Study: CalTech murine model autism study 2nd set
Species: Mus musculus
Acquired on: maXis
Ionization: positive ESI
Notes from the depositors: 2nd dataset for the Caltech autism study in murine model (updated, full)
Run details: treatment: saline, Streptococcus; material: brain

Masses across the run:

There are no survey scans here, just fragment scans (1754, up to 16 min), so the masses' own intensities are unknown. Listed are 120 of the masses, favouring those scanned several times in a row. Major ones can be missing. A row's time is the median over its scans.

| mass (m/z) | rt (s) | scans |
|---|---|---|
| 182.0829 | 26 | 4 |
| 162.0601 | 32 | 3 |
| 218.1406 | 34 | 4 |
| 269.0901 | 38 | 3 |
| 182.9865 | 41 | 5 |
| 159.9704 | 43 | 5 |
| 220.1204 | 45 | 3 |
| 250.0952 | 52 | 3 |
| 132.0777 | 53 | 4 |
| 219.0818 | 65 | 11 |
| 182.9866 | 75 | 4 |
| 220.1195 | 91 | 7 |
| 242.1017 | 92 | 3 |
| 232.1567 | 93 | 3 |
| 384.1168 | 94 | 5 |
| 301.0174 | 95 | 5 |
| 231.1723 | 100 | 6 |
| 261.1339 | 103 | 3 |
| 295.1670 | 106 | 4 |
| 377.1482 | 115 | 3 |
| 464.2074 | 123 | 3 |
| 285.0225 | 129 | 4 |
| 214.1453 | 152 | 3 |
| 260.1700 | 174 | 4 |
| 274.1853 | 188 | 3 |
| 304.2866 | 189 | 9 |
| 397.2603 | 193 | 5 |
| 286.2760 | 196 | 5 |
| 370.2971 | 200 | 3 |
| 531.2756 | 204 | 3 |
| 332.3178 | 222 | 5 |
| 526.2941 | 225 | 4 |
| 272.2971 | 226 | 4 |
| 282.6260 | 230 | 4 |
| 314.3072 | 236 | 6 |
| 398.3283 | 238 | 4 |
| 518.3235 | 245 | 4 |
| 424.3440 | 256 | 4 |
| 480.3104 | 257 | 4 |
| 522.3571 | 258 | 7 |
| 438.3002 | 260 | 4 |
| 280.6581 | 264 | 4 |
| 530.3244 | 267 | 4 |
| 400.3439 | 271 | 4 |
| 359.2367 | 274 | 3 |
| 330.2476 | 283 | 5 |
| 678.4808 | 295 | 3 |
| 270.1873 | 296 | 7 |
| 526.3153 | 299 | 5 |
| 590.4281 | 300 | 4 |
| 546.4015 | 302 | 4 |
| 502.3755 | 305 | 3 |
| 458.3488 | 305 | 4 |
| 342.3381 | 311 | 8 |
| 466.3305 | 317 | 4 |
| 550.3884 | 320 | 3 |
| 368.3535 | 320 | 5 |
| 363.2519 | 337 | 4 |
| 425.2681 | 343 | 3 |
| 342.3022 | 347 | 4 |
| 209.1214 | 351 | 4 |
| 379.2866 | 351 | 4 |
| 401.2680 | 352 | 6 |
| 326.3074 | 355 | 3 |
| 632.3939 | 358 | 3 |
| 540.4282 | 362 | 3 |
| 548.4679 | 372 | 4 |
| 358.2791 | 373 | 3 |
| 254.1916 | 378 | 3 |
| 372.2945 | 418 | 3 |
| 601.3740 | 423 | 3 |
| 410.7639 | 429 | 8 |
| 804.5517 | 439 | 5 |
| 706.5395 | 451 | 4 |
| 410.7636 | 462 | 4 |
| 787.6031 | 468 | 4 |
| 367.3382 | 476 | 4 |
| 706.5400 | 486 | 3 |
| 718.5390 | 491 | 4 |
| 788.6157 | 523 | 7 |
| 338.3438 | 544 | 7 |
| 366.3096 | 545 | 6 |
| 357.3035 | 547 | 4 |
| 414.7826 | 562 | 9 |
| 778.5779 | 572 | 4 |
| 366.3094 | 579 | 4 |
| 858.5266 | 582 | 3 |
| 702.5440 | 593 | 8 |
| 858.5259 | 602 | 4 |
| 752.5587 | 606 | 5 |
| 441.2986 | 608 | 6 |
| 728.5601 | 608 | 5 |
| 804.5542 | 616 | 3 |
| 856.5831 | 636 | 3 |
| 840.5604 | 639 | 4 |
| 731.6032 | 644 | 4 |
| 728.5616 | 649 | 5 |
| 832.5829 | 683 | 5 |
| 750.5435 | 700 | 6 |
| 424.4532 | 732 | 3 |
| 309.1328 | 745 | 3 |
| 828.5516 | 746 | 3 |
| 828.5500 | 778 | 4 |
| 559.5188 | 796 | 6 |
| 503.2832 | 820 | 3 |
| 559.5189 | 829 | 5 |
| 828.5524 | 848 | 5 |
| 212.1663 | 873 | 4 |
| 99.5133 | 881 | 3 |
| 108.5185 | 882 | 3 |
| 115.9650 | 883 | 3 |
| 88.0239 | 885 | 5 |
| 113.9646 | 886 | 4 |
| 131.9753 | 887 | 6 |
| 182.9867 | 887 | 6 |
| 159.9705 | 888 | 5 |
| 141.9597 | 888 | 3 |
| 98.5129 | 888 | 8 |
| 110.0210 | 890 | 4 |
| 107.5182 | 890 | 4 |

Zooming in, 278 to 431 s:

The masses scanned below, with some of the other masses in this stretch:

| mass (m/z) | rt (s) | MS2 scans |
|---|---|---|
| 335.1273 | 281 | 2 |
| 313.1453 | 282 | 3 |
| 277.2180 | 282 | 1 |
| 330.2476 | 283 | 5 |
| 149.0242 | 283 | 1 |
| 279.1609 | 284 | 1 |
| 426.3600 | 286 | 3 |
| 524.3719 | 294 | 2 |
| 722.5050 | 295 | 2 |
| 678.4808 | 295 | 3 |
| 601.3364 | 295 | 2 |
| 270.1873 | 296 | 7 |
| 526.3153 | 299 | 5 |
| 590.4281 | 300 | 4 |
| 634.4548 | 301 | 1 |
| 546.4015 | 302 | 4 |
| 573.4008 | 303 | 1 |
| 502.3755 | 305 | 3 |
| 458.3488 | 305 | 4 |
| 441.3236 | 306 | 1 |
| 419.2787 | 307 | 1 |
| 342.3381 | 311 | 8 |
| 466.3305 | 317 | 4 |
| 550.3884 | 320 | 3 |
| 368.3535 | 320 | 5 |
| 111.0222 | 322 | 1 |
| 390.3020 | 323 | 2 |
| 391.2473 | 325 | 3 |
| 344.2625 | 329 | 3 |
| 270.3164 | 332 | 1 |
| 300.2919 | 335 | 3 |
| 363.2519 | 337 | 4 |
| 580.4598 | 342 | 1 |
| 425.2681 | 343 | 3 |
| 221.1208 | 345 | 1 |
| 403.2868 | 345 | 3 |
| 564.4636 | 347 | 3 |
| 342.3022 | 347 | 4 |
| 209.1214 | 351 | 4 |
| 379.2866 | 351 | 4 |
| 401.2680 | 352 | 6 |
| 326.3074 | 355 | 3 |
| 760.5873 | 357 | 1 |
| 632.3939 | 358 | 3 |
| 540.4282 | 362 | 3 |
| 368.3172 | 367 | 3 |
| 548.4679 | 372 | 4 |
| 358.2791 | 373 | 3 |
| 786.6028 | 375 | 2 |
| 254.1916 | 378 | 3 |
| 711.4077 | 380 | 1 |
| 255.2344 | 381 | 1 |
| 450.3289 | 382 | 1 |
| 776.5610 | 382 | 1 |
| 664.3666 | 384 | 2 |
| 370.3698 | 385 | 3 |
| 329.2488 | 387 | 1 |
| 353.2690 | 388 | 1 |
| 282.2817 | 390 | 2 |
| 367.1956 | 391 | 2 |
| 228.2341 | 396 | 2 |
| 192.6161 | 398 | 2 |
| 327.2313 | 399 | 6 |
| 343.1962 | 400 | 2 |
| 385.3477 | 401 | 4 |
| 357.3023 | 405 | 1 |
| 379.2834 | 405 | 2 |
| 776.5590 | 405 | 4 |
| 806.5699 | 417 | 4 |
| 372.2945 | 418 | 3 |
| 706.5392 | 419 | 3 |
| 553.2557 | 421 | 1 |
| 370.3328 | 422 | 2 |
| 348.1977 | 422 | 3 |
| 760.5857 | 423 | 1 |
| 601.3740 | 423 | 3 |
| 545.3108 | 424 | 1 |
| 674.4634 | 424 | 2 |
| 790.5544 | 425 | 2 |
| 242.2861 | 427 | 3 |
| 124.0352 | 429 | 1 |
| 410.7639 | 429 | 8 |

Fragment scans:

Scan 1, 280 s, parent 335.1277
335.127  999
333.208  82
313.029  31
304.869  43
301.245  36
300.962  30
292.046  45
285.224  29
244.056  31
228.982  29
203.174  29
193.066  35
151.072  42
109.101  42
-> Composition C19H20NaO4+; not identified further. Another ion of the same compound would help confirm this.

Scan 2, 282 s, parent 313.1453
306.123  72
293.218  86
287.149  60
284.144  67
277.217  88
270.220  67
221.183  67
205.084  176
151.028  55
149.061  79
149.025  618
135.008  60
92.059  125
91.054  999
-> Tentatively Benzyl butyl phthalate, CCCCOC(=O)c1ccccc1C(=O)OCc1ccccc1 or a related isomer (C19H20O4, [M+H]+). Class: Benzene and substituted derivatives. A better scan would help confirm this.
Peak formulas, by exact mass: 149.061 C9H9O2+; 149.025 C8H5O3+; 91.054 C7H7+

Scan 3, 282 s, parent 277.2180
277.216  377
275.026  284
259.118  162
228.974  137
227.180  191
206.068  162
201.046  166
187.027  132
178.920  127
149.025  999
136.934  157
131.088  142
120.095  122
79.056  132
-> Best ion formula, uncertain: C16H30NaO2+. Another ion of the same compound would help confirm this. Some main peaks are unassigned, so the spectrum may be mixed.

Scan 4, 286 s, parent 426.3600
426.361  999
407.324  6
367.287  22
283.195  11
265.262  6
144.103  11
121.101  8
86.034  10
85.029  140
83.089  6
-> Fragments are those of a acylcarnitine. Mass fits CAR 18:1, C25H47NO4, as [M+H]+. The chain is known only by its carbons and double bonds.
Peak formulas, by exact mass: 426.361 C25H48NO4+ (precursor); 367.287 C22H39O4+ (C3H9N lost); 283.195 C16H27O4+; 144.103 C7H14NO2+; 121.101 C9H13+; 85.029 C4H5O2+

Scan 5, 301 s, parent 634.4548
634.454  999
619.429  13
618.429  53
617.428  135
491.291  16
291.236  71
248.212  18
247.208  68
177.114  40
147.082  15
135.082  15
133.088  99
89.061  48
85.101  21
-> Composition C33H64NO10+; not identified further. Class: Phenol ethers.
Peak formulas, by exact mass: 634.454 C33H64NO10+ (precursor); 617.428 C33H61O10+ (NH3 lost); 491.291 C24H43O10+; 291.236 C19H31O2+; 247.208 C17H27O+; 177.114 C8H17O4+; 147.082 C10H11O+; 135.082 C9H11O+; 133.088 C6H13O3+; 89.061 C4H9O2+; 85.101 C6H13+

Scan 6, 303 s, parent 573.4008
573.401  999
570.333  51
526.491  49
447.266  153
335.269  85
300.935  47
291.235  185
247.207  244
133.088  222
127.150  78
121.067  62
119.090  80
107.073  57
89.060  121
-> Ion C31H57O9+, likely [M+H]+ of C31H56O9; structure open.
Candidates for C31H56O9 [M+H]+, with the chance of each: CCCCCCCCCc1ccc(OCCOCCOCCOCCOCCOCCOCCOCCO)cc1 43%; CCCCCC(C)(CC)c1ccc(OCCOCCOCCOCCOCCOCCOCCOCCO)cc1 4%; CCCCC(CCCC)c1ccc(OCCOCCOCCOCCOCCOCCOCCOCCO)cc1 3%; none of these 50%
Peak formulas, by exact mass: 573.401 C31H57O9+ (precursor); 447.266 C22H39O9+; 291.235 C19H31O2+; 247.207 C17H27O+; 127.150 C9H19+; 121.067 C8H9O+

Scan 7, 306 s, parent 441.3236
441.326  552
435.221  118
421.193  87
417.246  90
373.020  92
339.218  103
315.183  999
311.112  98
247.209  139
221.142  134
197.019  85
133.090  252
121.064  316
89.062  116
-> Composition C25H45O6+; not identified further. Another ion of the same compound would help confirm this.
Peak formulas, by exact mass: 441.326 C25H45O6+ (precursor); 339.218 C19H31O5+; 315.183 C16H27O6+; 247.209 C17H27O+; 221.142 C10H21O5+; 121.064 C8H9O+

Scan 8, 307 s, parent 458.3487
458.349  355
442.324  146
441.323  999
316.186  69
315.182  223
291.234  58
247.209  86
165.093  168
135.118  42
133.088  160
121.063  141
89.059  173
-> Ion C25H48NO6+, likely [M+NH4]+ of C25H44O6; structure open. Class: Benzene and substituted derivatives.
Candidates for C25H44O6 [M+NH4]+, with the chance of each: CCCCCCC(C)(C)c1ccc(OCCOCCOCCOCCOCCO)cc1 50%; CCCCCCCCCc1ccc(OCCOCCOCCOCCOCCO)cc1 6%; CCC(C)CCC(CC)c1ccc(OCCOCCOCCOCCOCCO)cc1 4%; CCCCCC(C)(CC)c1ccc(OCCOCCOCCOCCOCCO)cc1 4%; none of these 36%
Peak formulas, by exact mass: 458.349 C25H48NO6+ (precursor); 441.323 C25H45O6+ (NH3 lost); 315.182 C16H27O6+; 247.209 C17H27O+; 165.093 C10H13O2+; 135.118 C10H15+

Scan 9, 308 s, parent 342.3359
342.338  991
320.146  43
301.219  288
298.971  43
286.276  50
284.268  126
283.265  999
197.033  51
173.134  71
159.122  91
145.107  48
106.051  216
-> Best ion formula, uncertain: C21H44NO2+. A better scan would help confirm this.
Peak formulas, by exact mass: 342.338 C21H44NO2+ (precursor); 286.276 C17H36NO2+ (C4H8 lost); 283.265 C18H35O2+ (C3H9N lost)

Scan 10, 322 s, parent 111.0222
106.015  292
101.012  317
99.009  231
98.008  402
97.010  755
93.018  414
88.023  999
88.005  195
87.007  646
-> No confident match or formula.

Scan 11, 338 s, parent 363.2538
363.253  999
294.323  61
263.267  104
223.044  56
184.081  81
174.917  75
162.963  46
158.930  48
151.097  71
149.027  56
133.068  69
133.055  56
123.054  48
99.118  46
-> By mass alone: 99.118 C7H15+.

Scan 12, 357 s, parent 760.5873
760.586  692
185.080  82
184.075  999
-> Ion C42H83NO8P+, likely [M+H]+ of C42H82NO8P; structure open. Class: Glycerophospholipids. A better scan would help confirm this.

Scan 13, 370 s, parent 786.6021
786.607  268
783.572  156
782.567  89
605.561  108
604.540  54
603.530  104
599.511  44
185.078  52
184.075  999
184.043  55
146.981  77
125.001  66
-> Composition C44H85NO8P+; not identified further. Class: Glycerophospholipids.
Peak formulas, by exact mass: 786.607 C44H85NO8P+ (precursor); 184.075 C5H15NO4P+; 125.001 C2H6O4P+

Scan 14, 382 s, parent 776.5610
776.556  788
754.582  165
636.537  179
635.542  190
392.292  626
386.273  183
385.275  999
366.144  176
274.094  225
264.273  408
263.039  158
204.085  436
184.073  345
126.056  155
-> Best ion formula, uncertain: C45H79NO7P+. Class: Glycerophospholipids.
Peak formulas, by exact mass: 776.556 C45H79NO7P+ (precursor); 392.292 C20H43NO4P+; 264.273 C18H34N+; 184.073 C5H15NO4P+; 126.056 C6H8NO2+

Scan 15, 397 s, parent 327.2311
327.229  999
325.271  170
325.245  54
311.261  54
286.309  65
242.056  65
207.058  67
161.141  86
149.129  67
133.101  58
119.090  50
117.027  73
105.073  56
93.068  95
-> Composition C20H32NaO2+; not identified further. Another ion of the same compound would help confirm this.

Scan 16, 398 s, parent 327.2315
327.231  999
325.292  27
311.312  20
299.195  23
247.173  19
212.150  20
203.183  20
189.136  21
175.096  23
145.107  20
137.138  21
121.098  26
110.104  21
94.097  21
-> Composition C20H32NaO2+; not identified further. Another ion of the same compound would help confirm this.

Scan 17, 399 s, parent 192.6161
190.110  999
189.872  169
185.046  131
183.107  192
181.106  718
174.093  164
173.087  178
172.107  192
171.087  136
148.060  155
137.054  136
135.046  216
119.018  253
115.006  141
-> Not annotated.

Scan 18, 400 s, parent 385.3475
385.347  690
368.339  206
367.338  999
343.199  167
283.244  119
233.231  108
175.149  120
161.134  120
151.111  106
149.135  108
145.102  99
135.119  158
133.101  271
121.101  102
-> Composition C27H45O+; not identified further. Class: Steroids and steroid derivatives.
Peak formulas, by exact mass: 385.347 C27H45O+ (precursor); 367.338 C27H43+ (H2O lost); 283.244 C21H31+; 175.149 C13H19+; 161.134 C12H17+; 151.111 C10H15O+; 149.135 C11H17+; 145.102 C11H13+; 135.119 C10H15+; 133.101 C10H13+; 121.101 C9H13+

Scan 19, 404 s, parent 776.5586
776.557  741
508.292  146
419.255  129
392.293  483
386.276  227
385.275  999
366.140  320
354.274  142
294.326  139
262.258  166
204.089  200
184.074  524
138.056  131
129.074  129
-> Best ion formula, uncertain: C45H79NO7P+. Class: Glycerophospholipids.
Peak formulas, by exact mass: 776.557 C45H79NO7P+ (precursor); 392.293 C20H43NO4P+; 262.258 C18H32N+; 184.074 C5H15NO4P+; 138.056 C7H8NO2+

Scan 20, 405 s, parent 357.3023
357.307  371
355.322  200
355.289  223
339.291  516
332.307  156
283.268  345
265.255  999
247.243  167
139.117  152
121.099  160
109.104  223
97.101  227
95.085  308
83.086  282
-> Composition C21H41O4+; not identified further. Class: Glycerolipids.
Peak formulas, by exact mass: 339.291 C21H39O3+ (H2O lost); 283.268 C18H35O2+ (C3H6O2 lost); 265.255 C18H33O+ (C3H8O3 lost); 247.243 C18H31+; 97.101 C7H13+; 95.085 C7H11+; 83.086 C6H11+

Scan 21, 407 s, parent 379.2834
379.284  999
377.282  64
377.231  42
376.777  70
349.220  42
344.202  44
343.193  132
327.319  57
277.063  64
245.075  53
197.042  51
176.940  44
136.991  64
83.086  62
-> Composition C21H40NaO4+; not identified further. Another ion of the same compound would help confirm this.

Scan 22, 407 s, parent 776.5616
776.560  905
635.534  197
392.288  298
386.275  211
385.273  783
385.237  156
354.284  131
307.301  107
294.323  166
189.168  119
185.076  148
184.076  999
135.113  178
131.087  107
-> Best ion formula, uncertain: C45H79NO7P+. Class: Glycerophospholipids.
Peak formulas, by exact mass: 776.560 C45H79NO7P+ (precursor); 354.284 C24H36NO+; 307.301 C21H39O+; 131.087 C10H11+

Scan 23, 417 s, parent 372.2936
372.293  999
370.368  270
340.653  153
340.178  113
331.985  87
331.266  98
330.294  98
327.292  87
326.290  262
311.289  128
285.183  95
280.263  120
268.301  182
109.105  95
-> Mass differences fit CH2O2 to 326.290.

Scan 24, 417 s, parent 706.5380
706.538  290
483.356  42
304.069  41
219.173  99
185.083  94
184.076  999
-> Level 3: PC 30:0 | C38H76NO8P | [M+H]+. Sum composition; the individual chains are not resolved.
Peak formulas, by exact mass: 706.538 C38H77NO8P+ (precursor); 185.083 C9H13O4+

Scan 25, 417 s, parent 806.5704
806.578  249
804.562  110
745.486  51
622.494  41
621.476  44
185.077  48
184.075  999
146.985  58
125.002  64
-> Ion C46H81NO8P+, likely [M+H]+ of C46H80NO8P; structure open. Class: Glycerophospholipids.
Peak formulas, by exact mass: 806.578 C46H81NO8P+ (precursor); 146.985 C4H4O4P+; 125.002 C2H6O4P+

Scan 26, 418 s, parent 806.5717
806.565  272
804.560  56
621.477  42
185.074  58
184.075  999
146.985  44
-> Ion C46H81NO8P+, likely [M+H]+ of C46H80NO8P; structure open. Class: Glycerophospholipids.
Peak formulas, by exact mass: 806.565 C46H81NO8P+ (precursor); 146.985 C4H4O4P+

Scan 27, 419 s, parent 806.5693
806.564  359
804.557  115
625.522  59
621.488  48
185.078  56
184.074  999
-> Ion C46H81NO8P+, likely [M+H]+ of C46H80NO8P; structure open. Class: Glycerophospholipids. A better scan would help confirm this.
Peak formulas, by exact mass: 184.074 C5H15NO4P+

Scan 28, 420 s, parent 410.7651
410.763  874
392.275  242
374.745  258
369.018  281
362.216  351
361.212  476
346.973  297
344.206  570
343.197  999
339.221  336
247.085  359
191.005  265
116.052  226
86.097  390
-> Mass differences fit 2 H2O to 374.745. By mass alone: 86.097 C5H12N+.

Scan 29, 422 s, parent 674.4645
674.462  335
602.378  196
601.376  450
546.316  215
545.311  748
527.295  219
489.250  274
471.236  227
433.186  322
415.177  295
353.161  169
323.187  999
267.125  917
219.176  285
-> Likely CC(C)(C)c1cc(CCC(=O)OCC(CO)(CO)COC(=O)CCc2cc(C(C)(C)C)c(O)c(C(C)(C)C)c2)cc(C(C)(C)C)c1O (C39H60O8, [M+NH4]+). Class: Benzene and substituted derivatives.
Candidates for C39H60O8 [M+NH4]+, with the chance of each: CC(C)(C)c1cc(CCC(=O)OCC(CO)(CO)COC(=O)CCc2cc(C(C)(C)C)c(O)c(C(C)(C)C)c2)cc(C(C)(C)C)c1O 70%; none of these 30%
Peak formulas, by exact mass: 674.462 C39H64NO8+ (precursor); 601.376 C35H53O8+ (C4H11N lost); 545.311 C31H45O8+; 489.250 C27H37O8+; 433.186 C23H29O8+; 353.161 C18H25O7+; 323.187 C18H27O5+; 267.125 C14H19O5+; 219.176 C15H23O+ (*Cc1cc(C(C)(C)C)c(O)c(C(C)(C)C)c1)

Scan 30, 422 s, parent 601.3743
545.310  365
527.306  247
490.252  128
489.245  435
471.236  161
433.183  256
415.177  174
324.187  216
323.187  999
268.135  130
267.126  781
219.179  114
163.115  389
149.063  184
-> Best ion formula, uncertain: C35H53O8+.
Candidates for C35H52O8 [M+H]+, with the chance of each: CC(C)(C)c1cc(CCC(=O)OCC(CO)(CO)COC(=O)CCc2cc(C(C)(C)C)c(O)c(C(C)(C)C)c2)ccc1O (in silico) 13%; none of these 87%
Peak formulas, by exact mass: 545.310 C31H45O8+ (C4H8 lost); 527.306 C31H43O7+ (C4H10O lost); 471.236 C27H35O7+; 415.177 C23H27O7+; 323.187 C18H27O5+; 267.126 C14H19O5+; 163.115 C11H15O+

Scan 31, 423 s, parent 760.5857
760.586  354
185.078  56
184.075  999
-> Ion C42H83NO8P+, likely [M+H]+ of C42H82NO8P; structure open. Class: Glycerophospholipids.

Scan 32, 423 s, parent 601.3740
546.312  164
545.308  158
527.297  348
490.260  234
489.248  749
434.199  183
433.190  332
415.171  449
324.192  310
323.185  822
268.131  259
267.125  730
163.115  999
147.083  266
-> Ion C35H53O8+, likely [M+H]+ of C35H52O8; structure open. Class: Benzene and substituted derivatives. A better scan would help confirm this.
Peak formulas, by exact mass: 545.308 C31H45O8+ (C4H8 lost); 489.248 C27H37O8+; 433.190 C23H29O8+; 267.125 C14H19O5+; 147.083 C10H11O+

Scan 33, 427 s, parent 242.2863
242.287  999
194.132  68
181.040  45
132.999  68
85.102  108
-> Composition C16H36N+; not identified further.

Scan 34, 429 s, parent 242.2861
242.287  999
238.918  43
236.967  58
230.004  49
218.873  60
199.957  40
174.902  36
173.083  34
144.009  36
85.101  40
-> Best ion formula, uncertain: C16H36N+.

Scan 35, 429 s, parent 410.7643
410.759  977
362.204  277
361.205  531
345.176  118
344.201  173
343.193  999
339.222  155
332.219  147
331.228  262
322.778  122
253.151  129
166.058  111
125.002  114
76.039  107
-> By mass alone: 76.039 C2H6NO2+.

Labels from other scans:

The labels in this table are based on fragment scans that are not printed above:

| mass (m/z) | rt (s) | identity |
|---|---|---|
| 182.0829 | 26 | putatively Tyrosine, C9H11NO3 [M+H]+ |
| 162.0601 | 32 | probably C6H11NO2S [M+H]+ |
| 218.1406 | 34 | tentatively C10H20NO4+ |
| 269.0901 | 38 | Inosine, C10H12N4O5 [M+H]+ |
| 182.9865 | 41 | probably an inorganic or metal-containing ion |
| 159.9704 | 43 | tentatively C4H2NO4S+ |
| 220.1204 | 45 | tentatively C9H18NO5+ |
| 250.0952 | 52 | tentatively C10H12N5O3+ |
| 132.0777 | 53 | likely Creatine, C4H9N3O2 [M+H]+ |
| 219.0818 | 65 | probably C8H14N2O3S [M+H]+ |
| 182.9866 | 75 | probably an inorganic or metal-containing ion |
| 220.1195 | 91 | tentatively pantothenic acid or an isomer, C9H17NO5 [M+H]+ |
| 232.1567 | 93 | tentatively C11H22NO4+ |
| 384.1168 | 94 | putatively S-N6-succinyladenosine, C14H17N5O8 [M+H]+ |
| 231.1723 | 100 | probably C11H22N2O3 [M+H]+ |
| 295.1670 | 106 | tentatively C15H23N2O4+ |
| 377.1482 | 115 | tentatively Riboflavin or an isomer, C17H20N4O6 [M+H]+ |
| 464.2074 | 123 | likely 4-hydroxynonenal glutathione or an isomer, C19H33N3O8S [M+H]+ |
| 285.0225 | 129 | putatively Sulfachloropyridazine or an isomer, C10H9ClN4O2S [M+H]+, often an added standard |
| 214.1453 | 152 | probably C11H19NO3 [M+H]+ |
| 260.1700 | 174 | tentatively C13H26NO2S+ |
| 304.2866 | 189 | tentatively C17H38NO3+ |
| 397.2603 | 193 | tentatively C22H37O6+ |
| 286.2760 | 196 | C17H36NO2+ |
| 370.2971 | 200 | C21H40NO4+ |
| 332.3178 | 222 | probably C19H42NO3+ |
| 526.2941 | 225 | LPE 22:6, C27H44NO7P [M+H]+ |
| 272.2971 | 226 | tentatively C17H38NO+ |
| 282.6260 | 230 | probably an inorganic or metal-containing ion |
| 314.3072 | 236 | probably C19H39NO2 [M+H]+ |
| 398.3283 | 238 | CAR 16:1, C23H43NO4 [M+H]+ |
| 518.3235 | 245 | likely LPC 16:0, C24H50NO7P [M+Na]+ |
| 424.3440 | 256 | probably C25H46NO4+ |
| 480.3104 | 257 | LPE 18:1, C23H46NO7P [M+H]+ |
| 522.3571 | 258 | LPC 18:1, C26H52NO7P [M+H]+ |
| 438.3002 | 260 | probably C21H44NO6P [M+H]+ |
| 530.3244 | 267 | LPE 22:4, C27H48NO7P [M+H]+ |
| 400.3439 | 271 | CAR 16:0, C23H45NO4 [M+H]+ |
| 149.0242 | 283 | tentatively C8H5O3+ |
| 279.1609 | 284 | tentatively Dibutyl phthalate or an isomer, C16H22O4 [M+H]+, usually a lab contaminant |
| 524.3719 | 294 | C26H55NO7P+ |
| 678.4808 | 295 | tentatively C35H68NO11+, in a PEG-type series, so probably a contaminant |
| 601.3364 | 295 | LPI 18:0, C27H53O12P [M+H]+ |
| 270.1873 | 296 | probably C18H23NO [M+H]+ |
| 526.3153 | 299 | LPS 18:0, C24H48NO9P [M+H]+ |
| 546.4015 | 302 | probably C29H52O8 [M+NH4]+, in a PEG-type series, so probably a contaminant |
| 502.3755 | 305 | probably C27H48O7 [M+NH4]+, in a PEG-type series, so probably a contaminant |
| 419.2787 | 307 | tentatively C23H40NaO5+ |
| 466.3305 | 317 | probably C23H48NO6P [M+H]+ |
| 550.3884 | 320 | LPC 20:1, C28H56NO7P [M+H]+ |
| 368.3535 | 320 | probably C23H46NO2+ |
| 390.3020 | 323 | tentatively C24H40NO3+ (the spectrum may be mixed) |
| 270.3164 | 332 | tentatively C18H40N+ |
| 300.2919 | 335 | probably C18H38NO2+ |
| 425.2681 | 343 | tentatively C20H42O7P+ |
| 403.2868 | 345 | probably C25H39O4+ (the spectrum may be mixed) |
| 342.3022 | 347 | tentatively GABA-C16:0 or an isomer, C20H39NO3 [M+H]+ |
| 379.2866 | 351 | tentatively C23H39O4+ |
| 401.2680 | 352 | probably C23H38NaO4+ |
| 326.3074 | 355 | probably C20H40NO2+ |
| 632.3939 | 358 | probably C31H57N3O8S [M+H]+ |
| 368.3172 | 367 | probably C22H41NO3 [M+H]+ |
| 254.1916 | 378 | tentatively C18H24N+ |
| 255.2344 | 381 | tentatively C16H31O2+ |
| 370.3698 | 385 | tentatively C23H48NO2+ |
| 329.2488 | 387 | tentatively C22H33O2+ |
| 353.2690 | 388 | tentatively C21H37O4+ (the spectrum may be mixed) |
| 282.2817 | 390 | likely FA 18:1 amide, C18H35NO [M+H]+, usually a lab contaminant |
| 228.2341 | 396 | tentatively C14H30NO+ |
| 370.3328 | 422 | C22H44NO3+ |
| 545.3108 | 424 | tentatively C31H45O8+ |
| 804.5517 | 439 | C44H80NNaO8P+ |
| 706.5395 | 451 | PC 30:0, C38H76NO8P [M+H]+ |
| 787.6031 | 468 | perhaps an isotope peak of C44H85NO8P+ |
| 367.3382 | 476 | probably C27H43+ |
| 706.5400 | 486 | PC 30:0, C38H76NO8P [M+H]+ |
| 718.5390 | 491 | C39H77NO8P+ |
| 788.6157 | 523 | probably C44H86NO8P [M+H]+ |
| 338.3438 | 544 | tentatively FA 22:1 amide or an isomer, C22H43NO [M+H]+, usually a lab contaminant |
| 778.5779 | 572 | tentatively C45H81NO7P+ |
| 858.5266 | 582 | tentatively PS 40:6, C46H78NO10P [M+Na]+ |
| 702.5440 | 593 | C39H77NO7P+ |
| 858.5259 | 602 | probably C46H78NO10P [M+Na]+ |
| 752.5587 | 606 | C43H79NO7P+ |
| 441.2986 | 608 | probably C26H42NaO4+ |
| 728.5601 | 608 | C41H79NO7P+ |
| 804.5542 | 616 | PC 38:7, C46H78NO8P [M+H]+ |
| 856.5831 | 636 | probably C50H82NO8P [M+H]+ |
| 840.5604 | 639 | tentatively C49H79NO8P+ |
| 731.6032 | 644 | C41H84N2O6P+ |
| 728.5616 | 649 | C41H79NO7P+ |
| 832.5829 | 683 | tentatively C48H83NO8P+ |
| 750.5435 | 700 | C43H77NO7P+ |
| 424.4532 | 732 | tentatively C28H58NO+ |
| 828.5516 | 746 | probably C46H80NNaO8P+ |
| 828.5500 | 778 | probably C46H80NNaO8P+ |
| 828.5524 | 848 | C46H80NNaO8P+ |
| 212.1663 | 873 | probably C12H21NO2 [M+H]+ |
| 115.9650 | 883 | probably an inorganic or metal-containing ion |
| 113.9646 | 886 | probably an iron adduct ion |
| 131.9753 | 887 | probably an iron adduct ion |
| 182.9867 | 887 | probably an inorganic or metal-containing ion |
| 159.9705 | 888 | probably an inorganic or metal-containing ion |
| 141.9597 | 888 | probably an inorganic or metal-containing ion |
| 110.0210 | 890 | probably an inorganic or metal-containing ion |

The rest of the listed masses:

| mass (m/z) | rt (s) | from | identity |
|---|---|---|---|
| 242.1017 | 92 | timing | probably [M+Na]+ of the molecule that gives 220.1195 (tentatively pantothenic acid or an isomer) |
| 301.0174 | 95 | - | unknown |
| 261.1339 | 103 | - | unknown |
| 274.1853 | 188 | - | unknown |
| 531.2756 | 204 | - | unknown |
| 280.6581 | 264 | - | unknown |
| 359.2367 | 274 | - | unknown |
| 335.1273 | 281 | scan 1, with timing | probably [M+Na]+ of the molecule that gives 313.1453 (tentatively Benzyl butyl phthalate or an isomer), usually a lab contaminant |
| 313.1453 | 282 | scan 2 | tentatively Benzyl butyl phthalate or an isomer, C19H20O4 [M+H]+, usually a lab contaminant |
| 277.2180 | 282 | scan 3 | tentatively C16H30NaO2+ (the spectrum may be mixed) |
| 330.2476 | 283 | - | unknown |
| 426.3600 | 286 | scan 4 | CAR 18:1, C25H47NO4 [M+H]+ |
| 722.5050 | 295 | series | probably a PEG-type polymer or detergent, one of a series 44.026 Da apart in neutral mass |
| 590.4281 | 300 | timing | probably [M+NH4]+ of the molecule that gives 573.4008 (C31H56O9) |
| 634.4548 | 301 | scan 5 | C33H64NO10+, in a PEG-type series, so probably a contaminant |
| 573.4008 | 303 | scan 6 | probably C31H56O9 [M+H]+ |
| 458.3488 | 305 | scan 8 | probably C25H44O6 [M+NH4]+, in a PEG-type series, so probably a contaminant |
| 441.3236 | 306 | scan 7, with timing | probably [M+H]+ of the molecule that gives 458.3488 (C25H44O6), in a PEG-type series, so probably a contaminant |
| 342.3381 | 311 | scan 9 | tentatively C21H44NO2+ |
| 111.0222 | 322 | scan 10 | unknown |
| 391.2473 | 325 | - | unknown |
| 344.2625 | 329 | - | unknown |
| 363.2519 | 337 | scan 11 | unknown |
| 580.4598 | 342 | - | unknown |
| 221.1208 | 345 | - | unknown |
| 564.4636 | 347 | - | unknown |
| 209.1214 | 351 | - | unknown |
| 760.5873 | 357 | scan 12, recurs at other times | probably C42H82NO8P [M+H]+ (perhaps background, or a peak's tail) |
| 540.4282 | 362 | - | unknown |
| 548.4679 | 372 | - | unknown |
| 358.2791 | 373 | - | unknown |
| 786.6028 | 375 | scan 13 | C44H85NO8P+ |
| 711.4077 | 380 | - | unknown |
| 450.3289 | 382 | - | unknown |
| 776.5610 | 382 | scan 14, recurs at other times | tentatively C45H79NO7P+ (perhaps background, or a peak's tail) |
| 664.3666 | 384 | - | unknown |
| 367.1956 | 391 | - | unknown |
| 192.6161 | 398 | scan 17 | unknown |
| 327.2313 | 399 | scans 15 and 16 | probably C20H32NaO2+ |
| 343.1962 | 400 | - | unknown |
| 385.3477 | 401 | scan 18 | C27H45O+ |
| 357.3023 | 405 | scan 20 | C21H41O4+ |
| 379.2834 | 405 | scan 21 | probably C21H40NaO4+ |
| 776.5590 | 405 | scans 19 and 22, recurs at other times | tentatively C45H79NO7P+ (perhaps background, or a peak's tail) |
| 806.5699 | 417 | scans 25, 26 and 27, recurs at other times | probably C46H80NO8P [M+H]+ (perhaps background, or a peak's tail) |
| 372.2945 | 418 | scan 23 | unknown |
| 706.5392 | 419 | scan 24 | PC 30:0, C38H76NO8P [M+H]+ |
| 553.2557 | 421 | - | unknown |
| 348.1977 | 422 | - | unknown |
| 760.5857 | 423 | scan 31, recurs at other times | probably C42H82NO8P [M+H]+ (perhaps background, or a peak's tail) |
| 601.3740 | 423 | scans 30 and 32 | probably C35H52O8 [M+H]+ |
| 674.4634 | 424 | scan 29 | likely CC(C)(C)c1cc(CCC(=O)OCC(CO)(CO)COC(=O)CCc2cc(C(C)(C)C)c(O)c(C(C)(C)C)c2)cc(C(C)(C)C)c1O, C39H60O8 [M+NH4]+, usually a lab contaminant |
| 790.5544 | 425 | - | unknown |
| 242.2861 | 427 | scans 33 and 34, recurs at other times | probably C16H36N+ (perhaps background, or a peak's tail) |
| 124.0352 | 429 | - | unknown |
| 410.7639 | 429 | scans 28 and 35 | unknown |
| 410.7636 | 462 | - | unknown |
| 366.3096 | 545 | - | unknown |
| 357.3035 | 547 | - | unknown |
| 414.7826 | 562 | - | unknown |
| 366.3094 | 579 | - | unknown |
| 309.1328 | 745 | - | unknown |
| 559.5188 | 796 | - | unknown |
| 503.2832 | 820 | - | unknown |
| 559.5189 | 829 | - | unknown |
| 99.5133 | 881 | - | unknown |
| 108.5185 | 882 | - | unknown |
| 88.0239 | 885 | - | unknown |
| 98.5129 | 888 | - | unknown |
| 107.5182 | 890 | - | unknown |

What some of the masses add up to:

- At 91 s, 2 masses probably come from one molecule, tentatively pantothenic acid or an isomer (C9H17NO5): 220.1195 [M+H]+ and 242.1017 [M+Na]+.
- At 282 s, 2 masses probably come from one molecule, tentatively Benzyl butyl phthalate or an isomer (C19H20O4), usually a lab contaminant: 313.1453 [M+H]+ and 335.1273 [M+Na]+.
- At 303 s, 2 masses probably come from one molecule, C31H56O9: 573.4008 [M+H]+ and 590.4281 [M+NH4]+.
- At 305 s, 2 masses probably come from one molecule, C25H44O6, in a PEG-type series, so probably a contaminant: 458.3488 [M+NH4]+ and 441.3236 [M+H]+.